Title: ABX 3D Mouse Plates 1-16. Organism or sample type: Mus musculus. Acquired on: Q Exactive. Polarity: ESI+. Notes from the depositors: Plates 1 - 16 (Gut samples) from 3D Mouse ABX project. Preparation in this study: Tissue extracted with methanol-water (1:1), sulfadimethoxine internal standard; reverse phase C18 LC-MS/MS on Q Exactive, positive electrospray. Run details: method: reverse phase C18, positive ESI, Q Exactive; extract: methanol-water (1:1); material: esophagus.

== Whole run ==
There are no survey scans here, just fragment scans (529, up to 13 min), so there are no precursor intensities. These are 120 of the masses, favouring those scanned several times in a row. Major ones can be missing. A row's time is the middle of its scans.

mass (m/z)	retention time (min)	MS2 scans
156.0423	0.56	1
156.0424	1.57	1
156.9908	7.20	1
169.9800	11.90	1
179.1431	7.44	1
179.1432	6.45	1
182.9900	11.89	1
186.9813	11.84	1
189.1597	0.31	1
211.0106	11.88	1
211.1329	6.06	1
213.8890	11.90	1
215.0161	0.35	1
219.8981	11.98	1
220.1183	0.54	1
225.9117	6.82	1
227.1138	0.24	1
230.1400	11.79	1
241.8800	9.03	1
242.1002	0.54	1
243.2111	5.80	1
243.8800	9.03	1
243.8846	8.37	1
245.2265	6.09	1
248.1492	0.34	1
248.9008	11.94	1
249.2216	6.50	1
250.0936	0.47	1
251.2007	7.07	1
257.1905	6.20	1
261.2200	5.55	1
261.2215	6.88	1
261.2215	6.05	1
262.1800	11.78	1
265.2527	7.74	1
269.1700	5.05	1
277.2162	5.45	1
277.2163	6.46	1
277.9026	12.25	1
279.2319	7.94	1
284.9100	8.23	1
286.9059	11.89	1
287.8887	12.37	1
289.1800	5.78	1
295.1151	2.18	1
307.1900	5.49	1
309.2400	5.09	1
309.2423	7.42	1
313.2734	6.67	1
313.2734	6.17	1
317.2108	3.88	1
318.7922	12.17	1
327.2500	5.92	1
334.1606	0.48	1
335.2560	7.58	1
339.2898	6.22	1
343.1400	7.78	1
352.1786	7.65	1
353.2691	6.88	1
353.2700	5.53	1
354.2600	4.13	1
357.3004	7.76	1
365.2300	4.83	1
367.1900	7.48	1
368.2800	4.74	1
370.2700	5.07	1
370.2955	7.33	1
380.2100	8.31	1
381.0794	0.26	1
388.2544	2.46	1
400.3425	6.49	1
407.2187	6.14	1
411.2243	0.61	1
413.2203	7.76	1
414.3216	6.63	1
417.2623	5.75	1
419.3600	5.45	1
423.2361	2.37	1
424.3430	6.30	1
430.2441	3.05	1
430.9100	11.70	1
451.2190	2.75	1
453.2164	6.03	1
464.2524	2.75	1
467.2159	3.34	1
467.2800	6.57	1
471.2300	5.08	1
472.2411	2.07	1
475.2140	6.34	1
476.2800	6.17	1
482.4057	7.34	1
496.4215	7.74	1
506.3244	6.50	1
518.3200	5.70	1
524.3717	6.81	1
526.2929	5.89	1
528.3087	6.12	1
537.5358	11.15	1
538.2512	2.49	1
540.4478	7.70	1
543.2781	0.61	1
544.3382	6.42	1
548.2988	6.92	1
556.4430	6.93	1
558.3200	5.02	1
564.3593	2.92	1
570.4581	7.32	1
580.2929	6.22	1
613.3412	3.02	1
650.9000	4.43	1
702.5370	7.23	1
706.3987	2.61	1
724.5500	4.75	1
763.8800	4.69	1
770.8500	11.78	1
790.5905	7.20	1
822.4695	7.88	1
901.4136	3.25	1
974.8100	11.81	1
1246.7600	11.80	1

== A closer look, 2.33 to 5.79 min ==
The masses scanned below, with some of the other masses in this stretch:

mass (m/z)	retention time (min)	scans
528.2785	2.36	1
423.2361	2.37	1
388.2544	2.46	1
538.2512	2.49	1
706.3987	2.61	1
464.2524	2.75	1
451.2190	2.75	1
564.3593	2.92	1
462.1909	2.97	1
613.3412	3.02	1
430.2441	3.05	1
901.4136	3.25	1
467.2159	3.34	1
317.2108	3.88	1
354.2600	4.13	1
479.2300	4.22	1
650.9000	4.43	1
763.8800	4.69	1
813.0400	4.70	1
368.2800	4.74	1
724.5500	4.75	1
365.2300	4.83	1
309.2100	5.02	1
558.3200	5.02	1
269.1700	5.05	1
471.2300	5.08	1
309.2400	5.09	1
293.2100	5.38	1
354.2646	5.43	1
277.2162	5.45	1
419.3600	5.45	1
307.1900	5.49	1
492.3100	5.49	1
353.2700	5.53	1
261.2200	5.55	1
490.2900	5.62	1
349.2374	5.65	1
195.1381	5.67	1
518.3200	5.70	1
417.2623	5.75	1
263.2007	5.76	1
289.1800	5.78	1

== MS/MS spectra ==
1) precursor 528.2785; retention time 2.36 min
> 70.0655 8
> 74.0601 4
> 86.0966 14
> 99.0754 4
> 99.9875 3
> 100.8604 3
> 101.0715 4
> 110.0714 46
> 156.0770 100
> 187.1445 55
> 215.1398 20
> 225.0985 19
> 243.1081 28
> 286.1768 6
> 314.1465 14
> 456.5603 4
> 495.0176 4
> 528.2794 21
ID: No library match. Formula: undetermined. Small ions: 156.0770 C6H10N3O2+, 110.0714 C5H8N3+, 86.0966 C5H12N+, 70.0655 C4H8N+. Commonly read as 110.0714 (histidine immonium), though other structures fit.

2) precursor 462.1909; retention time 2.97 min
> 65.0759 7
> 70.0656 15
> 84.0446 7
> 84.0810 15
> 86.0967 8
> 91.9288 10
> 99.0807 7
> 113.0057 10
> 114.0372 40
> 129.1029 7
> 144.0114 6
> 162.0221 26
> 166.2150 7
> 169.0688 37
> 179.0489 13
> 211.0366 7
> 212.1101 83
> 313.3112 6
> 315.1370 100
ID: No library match. Formula candidates: C19H32N3O8S+ 0.47. Small ions: 129.1029 C6H13N2O+, 99.0807 C6H11O+, 86.0967 C5H12N+, 84.0810 C5H10N+, 84.0446 C4H6NO+, 70.0656 C4H8N+.

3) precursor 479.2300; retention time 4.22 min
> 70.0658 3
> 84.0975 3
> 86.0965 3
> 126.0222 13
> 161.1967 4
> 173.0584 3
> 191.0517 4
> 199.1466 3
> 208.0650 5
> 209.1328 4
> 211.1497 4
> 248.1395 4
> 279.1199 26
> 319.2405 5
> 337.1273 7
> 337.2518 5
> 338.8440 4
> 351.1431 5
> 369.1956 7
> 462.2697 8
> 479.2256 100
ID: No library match. Formula: undetermined. Small ions: 86.0965 C5H12N+, 70.0658 C4H8N+.

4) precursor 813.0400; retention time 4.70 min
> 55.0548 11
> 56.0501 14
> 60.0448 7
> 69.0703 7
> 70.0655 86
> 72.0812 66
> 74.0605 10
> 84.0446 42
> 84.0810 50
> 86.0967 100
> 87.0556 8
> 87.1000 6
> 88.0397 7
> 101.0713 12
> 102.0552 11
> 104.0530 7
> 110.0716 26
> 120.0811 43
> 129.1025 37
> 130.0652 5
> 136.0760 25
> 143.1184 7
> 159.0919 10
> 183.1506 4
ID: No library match. Formula: undetermined. Small ions: 159.0919 C10H11N2+, 143.1184 C7H15N2O+, 136.0760 C8H10NO+, 130.0652 C9H8N+, 129.1025 C6H13N2O+, 120.0811 C8H10N+, 110.0716 C5H8N3+, 102.0552 C4H8NO2+, 101.0713 C4H9N2O+, 88.0397 C3H6NO2+, 87.0556 C3H7N2O+, 86.0967 C5H12N+, 84.0810 C5H10N+, 84.0446 C4H6NO+, 74.0605 C3H8NO+, 72.0812 C4H10N+, 70.0655 C4H8N+, 69.0703 C5H9+, 60.0448 C2H6NO+, 56.0501 C3H6N+, 55.0548 C4H7+. Commonly read as 136.0760 (tyrosine immonium), 120.0811 (phenylalanine immonium), 110.0716 (histidine immonium), though other structures fit.

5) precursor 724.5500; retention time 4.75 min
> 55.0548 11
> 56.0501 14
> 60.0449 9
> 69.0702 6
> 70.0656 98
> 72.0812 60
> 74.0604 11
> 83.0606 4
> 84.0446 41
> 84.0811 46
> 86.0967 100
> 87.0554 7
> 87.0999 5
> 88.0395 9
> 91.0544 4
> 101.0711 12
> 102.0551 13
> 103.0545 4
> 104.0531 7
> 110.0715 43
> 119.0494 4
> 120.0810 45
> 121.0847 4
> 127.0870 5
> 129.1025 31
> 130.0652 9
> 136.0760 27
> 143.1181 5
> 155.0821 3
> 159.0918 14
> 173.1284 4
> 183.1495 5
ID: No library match. Formula: undetermined. Small ions: 159.0918 C10H11N2+, 136.0760 C8H10NO+, 130.0652 C9H8N+, 129.1025 C6H13N2O+, 127.0870 C6H11N2O+, 120.0810 C8H10N+, 110.0715 C5H8N3+, 102.0551 C4H8NO2+, 101.0711 C4H9N2O+, 88.0395 C3H6NO2+, 87.0554 C3H7N2O+, 86.0967 C5H12N+, 84.0811 C5H10N+, 84.0446 C4H6NO+, 74.0604 C3H8NO+, 72.0812 C4H10N+, 70.0656 C4H8N+, 69.0702 C5H9+, 60.0449 C2H6NO+, 56.0501 C3H6N+, 55.0548 C4H7+. Commonly read as 136.0760 (tyrosine immonium), 120.0810 (phenylalanine immonium), 110.0715 (histidine immonium), though other structures fit.

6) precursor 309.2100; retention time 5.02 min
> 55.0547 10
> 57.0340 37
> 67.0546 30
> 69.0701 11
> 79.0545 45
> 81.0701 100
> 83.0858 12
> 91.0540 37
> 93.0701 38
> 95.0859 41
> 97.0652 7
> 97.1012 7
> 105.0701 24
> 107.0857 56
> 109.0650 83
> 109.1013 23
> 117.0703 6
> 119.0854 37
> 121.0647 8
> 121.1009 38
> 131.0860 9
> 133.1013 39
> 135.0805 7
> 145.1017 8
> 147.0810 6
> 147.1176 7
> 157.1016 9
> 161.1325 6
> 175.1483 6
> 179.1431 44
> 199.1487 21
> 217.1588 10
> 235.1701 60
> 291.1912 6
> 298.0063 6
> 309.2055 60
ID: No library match. Formula: undetermined. Small ions: 161.1325 C12H17+, 147.1176 C11H15+, 145.1017 C11H13+, 133.1013 C10H13+, 131.0860 C10H11+, 121.1009 C9H13+, 119.0854 C9H11+, 117.0703 C9H9+, 109.1013 C8H13+, 109.0650 C7H9O+, 107.0857 C8H11+, 105.0701 C8H9+, 97.1012 C7H13+, 97.0652 C6H9O+, 95.0859 C7H11+, 93.0701 C7H9+, 91.0540 C7H7+, 83.0858 C6H11+, 81.0701 C6H9+, 79.0545 C6H7+, 69.0701 C5H9+, 67.0546 C5H7+, 57.0340 C3H5O+, 55.0547 C4H7+. Commonly read as 91.0540 (benzyl or tropylium), though other structures fit.

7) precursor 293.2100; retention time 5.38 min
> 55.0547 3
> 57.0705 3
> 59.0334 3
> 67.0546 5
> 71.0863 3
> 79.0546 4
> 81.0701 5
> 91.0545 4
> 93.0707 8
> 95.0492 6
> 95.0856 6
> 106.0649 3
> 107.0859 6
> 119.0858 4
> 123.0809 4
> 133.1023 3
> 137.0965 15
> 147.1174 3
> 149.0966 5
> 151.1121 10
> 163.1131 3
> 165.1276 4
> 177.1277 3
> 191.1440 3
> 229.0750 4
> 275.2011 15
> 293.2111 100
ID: Tentative composition C18H29O3+.
Peak formulas, by exact mass:
- 293.2111 = C18H29O3+ (precursor)
- 275.2011 = C18H27O2+
- 191.1440 = C13H19O+
- 177.1277 = C12H17O+
- 165.1276 = C11H17O+
- 151.1121 = C10H15O+
- 149.0966 = C10H13O+
- 147.1174 = C11H15+
- 137.0965 = C9H13O+
- 133.1023 = C10H13+
- 123.0809 = C8H11O+
- 119.0858 = C9H11+
- 107.0859 = C8H11+
- 95.0856 = C7H11+
- 95.0492 = C6H7O+
- 93.0707 = C7H9+
- 91.0545 = C7H7+
- 81.0701 = C6H9+
- 79.0546 = C6H7+
- 71.0863 = C5H11+
- 67.0546 = C5H7+
- 57.0705 = C4H9+
- 55.0547 = C4H7+

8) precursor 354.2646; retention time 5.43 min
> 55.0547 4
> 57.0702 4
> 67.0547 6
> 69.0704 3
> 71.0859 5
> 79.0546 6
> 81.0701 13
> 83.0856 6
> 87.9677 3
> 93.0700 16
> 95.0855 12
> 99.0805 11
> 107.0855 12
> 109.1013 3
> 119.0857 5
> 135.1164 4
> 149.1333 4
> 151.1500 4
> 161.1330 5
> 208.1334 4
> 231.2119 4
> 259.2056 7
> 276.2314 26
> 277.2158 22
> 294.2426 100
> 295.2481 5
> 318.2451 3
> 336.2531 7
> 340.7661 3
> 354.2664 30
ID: Composition C20H36NO4+; not identified further.
Peak formulas, by exact mass:
- 354.2664 = C20H36NO4+ (precursor)
- 336.2531 = C20H34NO3+
- 294.2426 = C18H32NO2+
- 277.2158 = C18H29O2+
- 276.2314 = C18H30NO+
- 259.2056 = C18H27O+
- 161.1330 = C12H17+
- 149.1333 = C11H17+
- 135.1164 = C10H15+
- 119.0857 = C9H11+
- 107.0855 = C8H11+
- 99.0805 = C6H11O+
- 95.0855 = C7H11+
- 93.0700 = C7H9+
- 83.0856 = C6H11+
- 81.0701 = C6H9+
- 79.0546 = C6H7+
- 71.0859 = C5H11+
- 67.0547 = C5H7+
- 57.0702 = C4H9+

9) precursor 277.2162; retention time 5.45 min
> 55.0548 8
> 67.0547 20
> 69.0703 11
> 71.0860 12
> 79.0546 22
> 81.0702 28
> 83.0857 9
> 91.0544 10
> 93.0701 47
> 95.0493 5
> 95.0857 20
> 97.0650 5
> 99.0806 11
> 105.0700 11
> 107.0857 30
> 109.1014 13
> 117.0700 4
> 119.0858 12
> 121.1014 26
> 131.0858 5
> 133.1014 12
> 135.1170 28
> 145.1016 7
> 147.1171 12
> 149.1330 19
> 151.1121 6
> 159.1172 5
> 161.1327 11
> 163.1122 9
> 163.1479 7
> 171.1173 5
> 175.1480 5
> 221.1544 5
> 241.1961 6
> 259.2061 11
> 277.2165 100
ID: Composition C18H29O2+; not identified further.
Peak formulas, by exact mass:
- 277.2165 = C18H29O2+ (precursor)
- 259.2061 = C18H27O+
- 241.1961 = C18H25+
- 221.1544 = C14H21O2+
- 175.1480 = C13H19+
- 163.1479 = C12H19+
- 163.1122 = C11H15O+
- 161.1327 = C12H17+
- 159.1172 = C12H15+
- 151.1121 = C10H15O+
- 149.1330 = C11H17+
- 147.1171 = C11H15+
- 145.1016 = C11H13+
- 135.1170 = C10H15+
- 133.1014 = C10H13+
- 131.0858 = C10H11+
- 121.1014 = C9H13+
- 119.0858 = C9H11+
- 117.0700 = C9H9+
- 109.1014 = C8H13+
- 107.0857 = C8H11+
- 105.0700 = C8H9+
- 99.0806 = C6H11O+
- 97.0650 = C6H9O+
- 95.0857 = C7H11+
- 95.0493 = C6H7O+
- 93.0701 = C7H9+
- 91.0544 = C7H7+
- 83.0857 = C6H11+
- 81.0702 = C6H9+
- 79.0546 = C6H7+
- 71.0860 = C5H11+
- 69.0703 = C5H9+
- 67.0547 = C5H7+
- 55.0548 = C4H7+

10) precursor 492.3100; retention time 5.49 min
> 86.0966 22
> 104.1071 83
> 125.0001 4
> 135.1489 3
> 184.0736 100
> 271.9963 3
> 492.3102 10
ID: [M+H]+ of LPC 16:2, C24H46NO7P (rule-based lipid annotation).
Peak formulas, by exact mass:
- 492.3102 = C24H47NO7P+ (precursor)
- 184.0736 = C5H15NO4P+
- 104.1071 = C5H14NO+
- 86.0966 = C5H12N+

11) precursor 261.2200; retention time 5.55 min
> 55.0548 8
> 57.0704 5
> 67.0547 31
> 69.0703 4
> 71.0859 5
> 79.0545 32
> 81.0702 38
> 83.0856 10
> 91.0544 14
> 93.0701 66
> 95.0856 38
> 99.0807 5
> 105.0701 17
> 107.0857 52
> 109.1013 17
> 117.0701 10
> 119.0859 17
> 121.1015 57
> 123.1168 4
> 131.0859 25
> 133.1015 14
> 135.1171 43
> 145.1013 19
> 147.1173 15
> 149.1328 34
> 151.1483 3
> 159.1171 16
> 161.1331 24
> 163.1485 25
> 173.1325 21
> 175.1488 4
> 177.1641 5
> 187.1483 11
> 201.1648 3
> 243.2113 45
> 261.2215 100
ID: Composition C18H29O+; not identified further.
Peak formulas, by exact mass:
- 261.2215 = C18H29O+ (precursor)
- 243.2113 = C18H27+
- 201.1648 = C15H21+
- 187.1483 = C14H19+
- 177.1641 = C13H21+
- 175.1488 = C13H19+
- 173.1325 = C13H17+
- 163.1485 = C12H19+
- 161.1331 = C12H17+
- 159.1171 = C12H15+
- 151.1483 = C11H19+
- 149.1328 = C11H17+
- 147.1173 = C11H15+
- 145.1013 = C11H13+
- 135.1171 = C10H15+
- 133.1015 = C10H13+
- 131.0859 = C10H11+
- 123.1168 = C9H15+
- 121.1015 = C9H13+
- 119.0859 = C9H11+
- 117.0701 = C9H9+
- 109.1013 = C8H13+
- 107.0857 = C8H11+
- 105.0701 = C8H9+
- 99.0807 = C6H11O+
- 95.0856 = C7H11+
- 93.0701 = C7H9+
- 91.0544 = C7H7+
- 83.0856 = C6H11+
- 81.0702 = C6H9+
- 79.0545 = C6H7+
- 71.0859 = C5H11+
- 69.0703 = C5H9+
- 67.0547 = C5H7+
- 57.0704 = C4H9+
- 55.0548 = C4H7+

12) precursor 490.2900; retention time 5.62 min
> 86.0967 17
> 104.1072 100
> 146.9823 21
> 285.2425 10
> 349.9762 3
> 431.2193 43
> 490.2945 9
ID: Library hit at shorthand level: LPC 14:0 | C22H46NO7P | [M+Na]+. Branching and the place of the chain on the backbone are not determined. Compound class: lysophosphatidylcholine.
Peak formulas, by exact mass:
- 490.2945 = C22H46NNaO7P+ (precursor)
- 431.2193 = C19H37NaO7P+
- 285.2425 = C17H33O3+
- 146.9823 = C2H5NaO4P+
- 104.1072 = C5H14NO+
- 86.0967 = C5H12N+

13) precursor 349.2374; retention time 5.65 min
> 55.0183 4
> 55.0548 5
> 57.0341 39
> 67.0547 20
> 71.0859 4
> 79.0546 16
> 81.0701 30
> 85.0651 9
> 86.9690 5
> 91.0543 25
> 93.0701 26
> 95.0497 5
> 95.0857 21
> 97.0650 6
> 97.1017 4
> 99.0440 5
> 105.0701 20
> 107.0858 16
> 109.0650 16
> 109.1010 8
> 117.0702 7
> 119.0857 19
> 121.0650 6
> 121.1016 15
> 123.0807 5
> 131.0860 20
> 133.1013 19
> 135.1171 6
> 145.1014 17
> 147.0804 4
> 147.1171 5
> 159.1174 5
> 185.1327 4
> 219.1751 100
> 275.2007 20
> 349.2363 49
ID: Composition C21H33O4+; not identified further.
Peak formulas, by exact mass:
- 349.2363 = C21H33O4+ (precursor)
- 275.2007 = C18H27O2+
- 219.1751 = C15H23O+
- 185.1327 = C14H17+
- 159.1174 = C12H15+
- 147.1171 = C11H15+
- 145.1014 = C11H13+
- 135.1171 = C10H15+
- 133.1013 = C10H13+
- 131.0860 = C10H11+
- 123.0807 = C8H11O+
- 121.1016 = C9H13+
- 121.0650 = C8H9O+
- 119.0857 = C9H11+
- 117.0702 = C9H9+
- 109.1010 = C8H13+
- 109.0650 = C7H9O+
- 107.0858 = C8H11+
- 105.0701 = C8H9+
- 99.0440 = C5H7O2+
- 97.0650 = C6H9O+
- 95.0857 = C7H11+
- 95.0497 = C6H7O+
- 93.0701 = C7H9+
- 91.0543 = C7H7+
- 85.0651 = C5H9O+
- 81.0701 = C6H9+
- 79.0546 = C6H7+
- 71.0859 = C5H11+
- 67.0547 = C5H7+
- 57.0341 = C3H5O+
- 55.0548 = C4H7+

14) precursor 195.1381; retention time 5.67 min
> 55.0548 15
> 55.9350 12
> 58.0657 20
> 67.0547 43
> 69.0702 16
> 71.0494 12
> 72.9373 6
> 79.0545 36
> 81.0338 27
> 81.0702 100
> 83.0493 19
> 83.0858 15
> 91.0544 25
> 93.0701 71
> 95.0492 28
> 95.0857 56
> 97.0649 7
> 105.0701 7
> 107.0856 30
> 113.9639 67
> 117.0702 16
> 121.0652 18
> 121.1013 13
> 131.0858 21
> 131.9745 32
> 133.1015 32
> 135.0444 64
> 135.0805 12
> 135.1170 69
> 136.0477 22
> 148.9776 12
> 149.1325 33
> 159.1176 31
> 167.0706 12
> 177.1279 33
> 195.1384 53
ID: Composition C12H19O2+; not identified further. Likely class: Lactones.
Peak formulas, by exact mass:
- 195.1384 = C12H19O2+ (precursor)
- 177.1279 = C12H17O+
- 159.1176 = C12H15+
- 149.1325 = C11H17+
- 135.1170 = C10H15+
- 135.0805 = C9H11O+
- 133.1015 = C10H13+
- 131.0858 = C10H11+
- 121.1013 = C9H13+
- 121.0652 = C8H9O+
- 117.0702 = C9H9+
- 107.0856 = C8H11+
- 105.0701 = C8H9+
- 97.0649 = C6H9O+
- 95.0857 = C7H11+
- 95.0492 = C6H7O+
- 93.0701 = C7H9+
- 91.0544 = C7H7+
- 83.0858 = C6H11+
- 83.0493 = C5H7O+
- 81.0702 = C6H9+
- 81.0338 = C5H5O+
- 79.0545 = C6H7+
- 71.0494 = C4H7O+
- 69.0702 = C5H9+
- 67.0547 = C5H7+
- 55.0548 = C4H7+

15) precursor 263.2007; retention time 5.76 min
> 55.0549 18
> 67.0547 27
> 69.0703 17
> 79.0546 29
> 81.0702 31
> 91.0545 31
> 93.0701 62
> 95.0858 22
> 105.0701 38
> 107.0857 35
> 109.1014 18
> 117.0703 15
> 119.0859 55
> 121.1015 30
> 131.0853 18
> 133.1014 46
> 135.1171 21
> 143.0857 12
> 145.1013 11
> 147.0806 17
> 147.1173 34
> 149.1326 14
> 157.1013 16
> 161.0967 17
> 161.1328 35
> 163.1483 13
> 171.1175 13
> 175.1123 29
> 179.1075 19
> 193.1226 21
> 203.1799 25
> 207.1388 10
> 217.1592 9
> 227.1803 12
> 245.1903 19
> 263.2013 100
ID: Composition C17H27O2+; not identified further.
Peak formulas, by exact mass:
- 263.2013 = C17H27O2+ (precursor)
- 245.1903 = C17H25O+
- 227.1803 = C17H23+
- 217.1592 = C15H21O+
- 207.1388 = C13H19O2+
- 203.1799 = C15H23+
- 193.1226 = C12H17O2+
- 179.1075 = C11H15O2+
- 175.1123 = C12H15O+
- 163.1483 = C12H19+
- 161.1328 = C12H17+
- 161.0967 = C11H13O+
- 149.1326 = C11H17+
- 147.1173 = C11H15+
- 147.0806 = C10H11O+
- 145.1013 = C11H13+
- 143.0857 = C11H11+
- 135.1171 = C10H15+
- 133.1014 = C10H13+
- 131.0853 = C10H11+
- 121.1015 = C9H13+
- 119.0859 = C9H11+
- 117.0703 = C9H9+
- 109.1014 = C8H13+
- 107.0857 = C8H11+
- 105.0701 = C8H9+
- 95.0858 = C7H11+
- 93.0701 = C7H9+
- 91.0545 = C7H7+
- 81.0702 = C6H9+
- 79.0546 = C6H7+
- 69.0703 = C5H9+
- 67.0547 = C5H7+
- 55.0549 = C4H7+

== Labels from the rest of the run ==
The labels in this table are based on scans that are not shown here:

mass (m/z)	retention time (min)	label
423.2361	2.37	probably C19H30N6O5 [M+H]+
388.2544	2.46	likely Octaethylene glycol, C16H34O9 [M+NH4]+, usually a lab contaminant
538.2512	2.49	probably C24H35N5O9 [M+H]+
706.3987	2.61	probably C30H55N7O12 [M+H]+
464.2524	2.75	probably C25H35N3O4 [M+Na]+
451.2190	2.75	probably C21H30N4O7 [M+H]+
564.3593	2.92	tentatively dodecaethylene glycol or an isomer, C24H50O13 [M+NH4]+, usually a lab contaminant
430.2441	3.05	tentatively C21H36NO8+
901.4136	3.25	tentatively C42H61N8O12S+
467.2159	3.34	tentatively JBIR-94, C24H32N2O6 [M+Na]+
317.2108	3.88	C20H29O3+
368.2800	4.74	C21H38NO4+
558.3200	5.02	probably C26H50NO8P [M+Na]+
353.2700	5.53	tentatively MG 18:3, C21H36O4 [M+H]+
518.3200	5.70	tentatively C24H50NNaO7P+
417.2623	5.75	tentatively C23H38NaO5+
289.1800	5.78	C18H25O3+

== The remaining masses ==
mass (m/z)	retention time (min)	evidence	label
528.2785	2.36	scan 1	unlabelled
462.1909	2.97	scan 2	unlabelled
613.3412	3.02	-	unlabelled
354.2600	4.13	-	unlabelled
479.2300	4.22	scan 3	unlabelled
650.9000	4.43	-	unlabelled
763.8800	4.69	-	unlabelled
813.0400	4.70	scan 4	unlabelled
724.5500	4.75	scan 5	unlabelled
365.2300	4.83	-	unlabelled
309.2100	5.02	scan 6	unlabelled
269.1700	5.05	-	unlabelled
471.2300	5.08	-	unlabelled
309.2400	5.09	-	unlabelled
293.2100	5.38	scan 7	tentatively C18H29O3+
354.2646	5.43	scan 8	C20H36NO4+
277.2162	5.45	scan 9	C18H29O2+
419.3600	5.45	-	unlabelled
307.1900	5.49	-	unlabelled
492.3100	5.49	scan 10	LPC 16:2, C24H46NO7P [M+H]+
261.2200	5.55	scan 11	C18H29O+
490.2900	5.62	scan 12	putatively LPC 14:0, C22H46NO7P [M+Na]+
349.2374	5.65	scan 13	C21H33O4+
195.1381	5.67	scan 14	C12H19O2+
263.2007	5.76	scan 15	C17H27O2+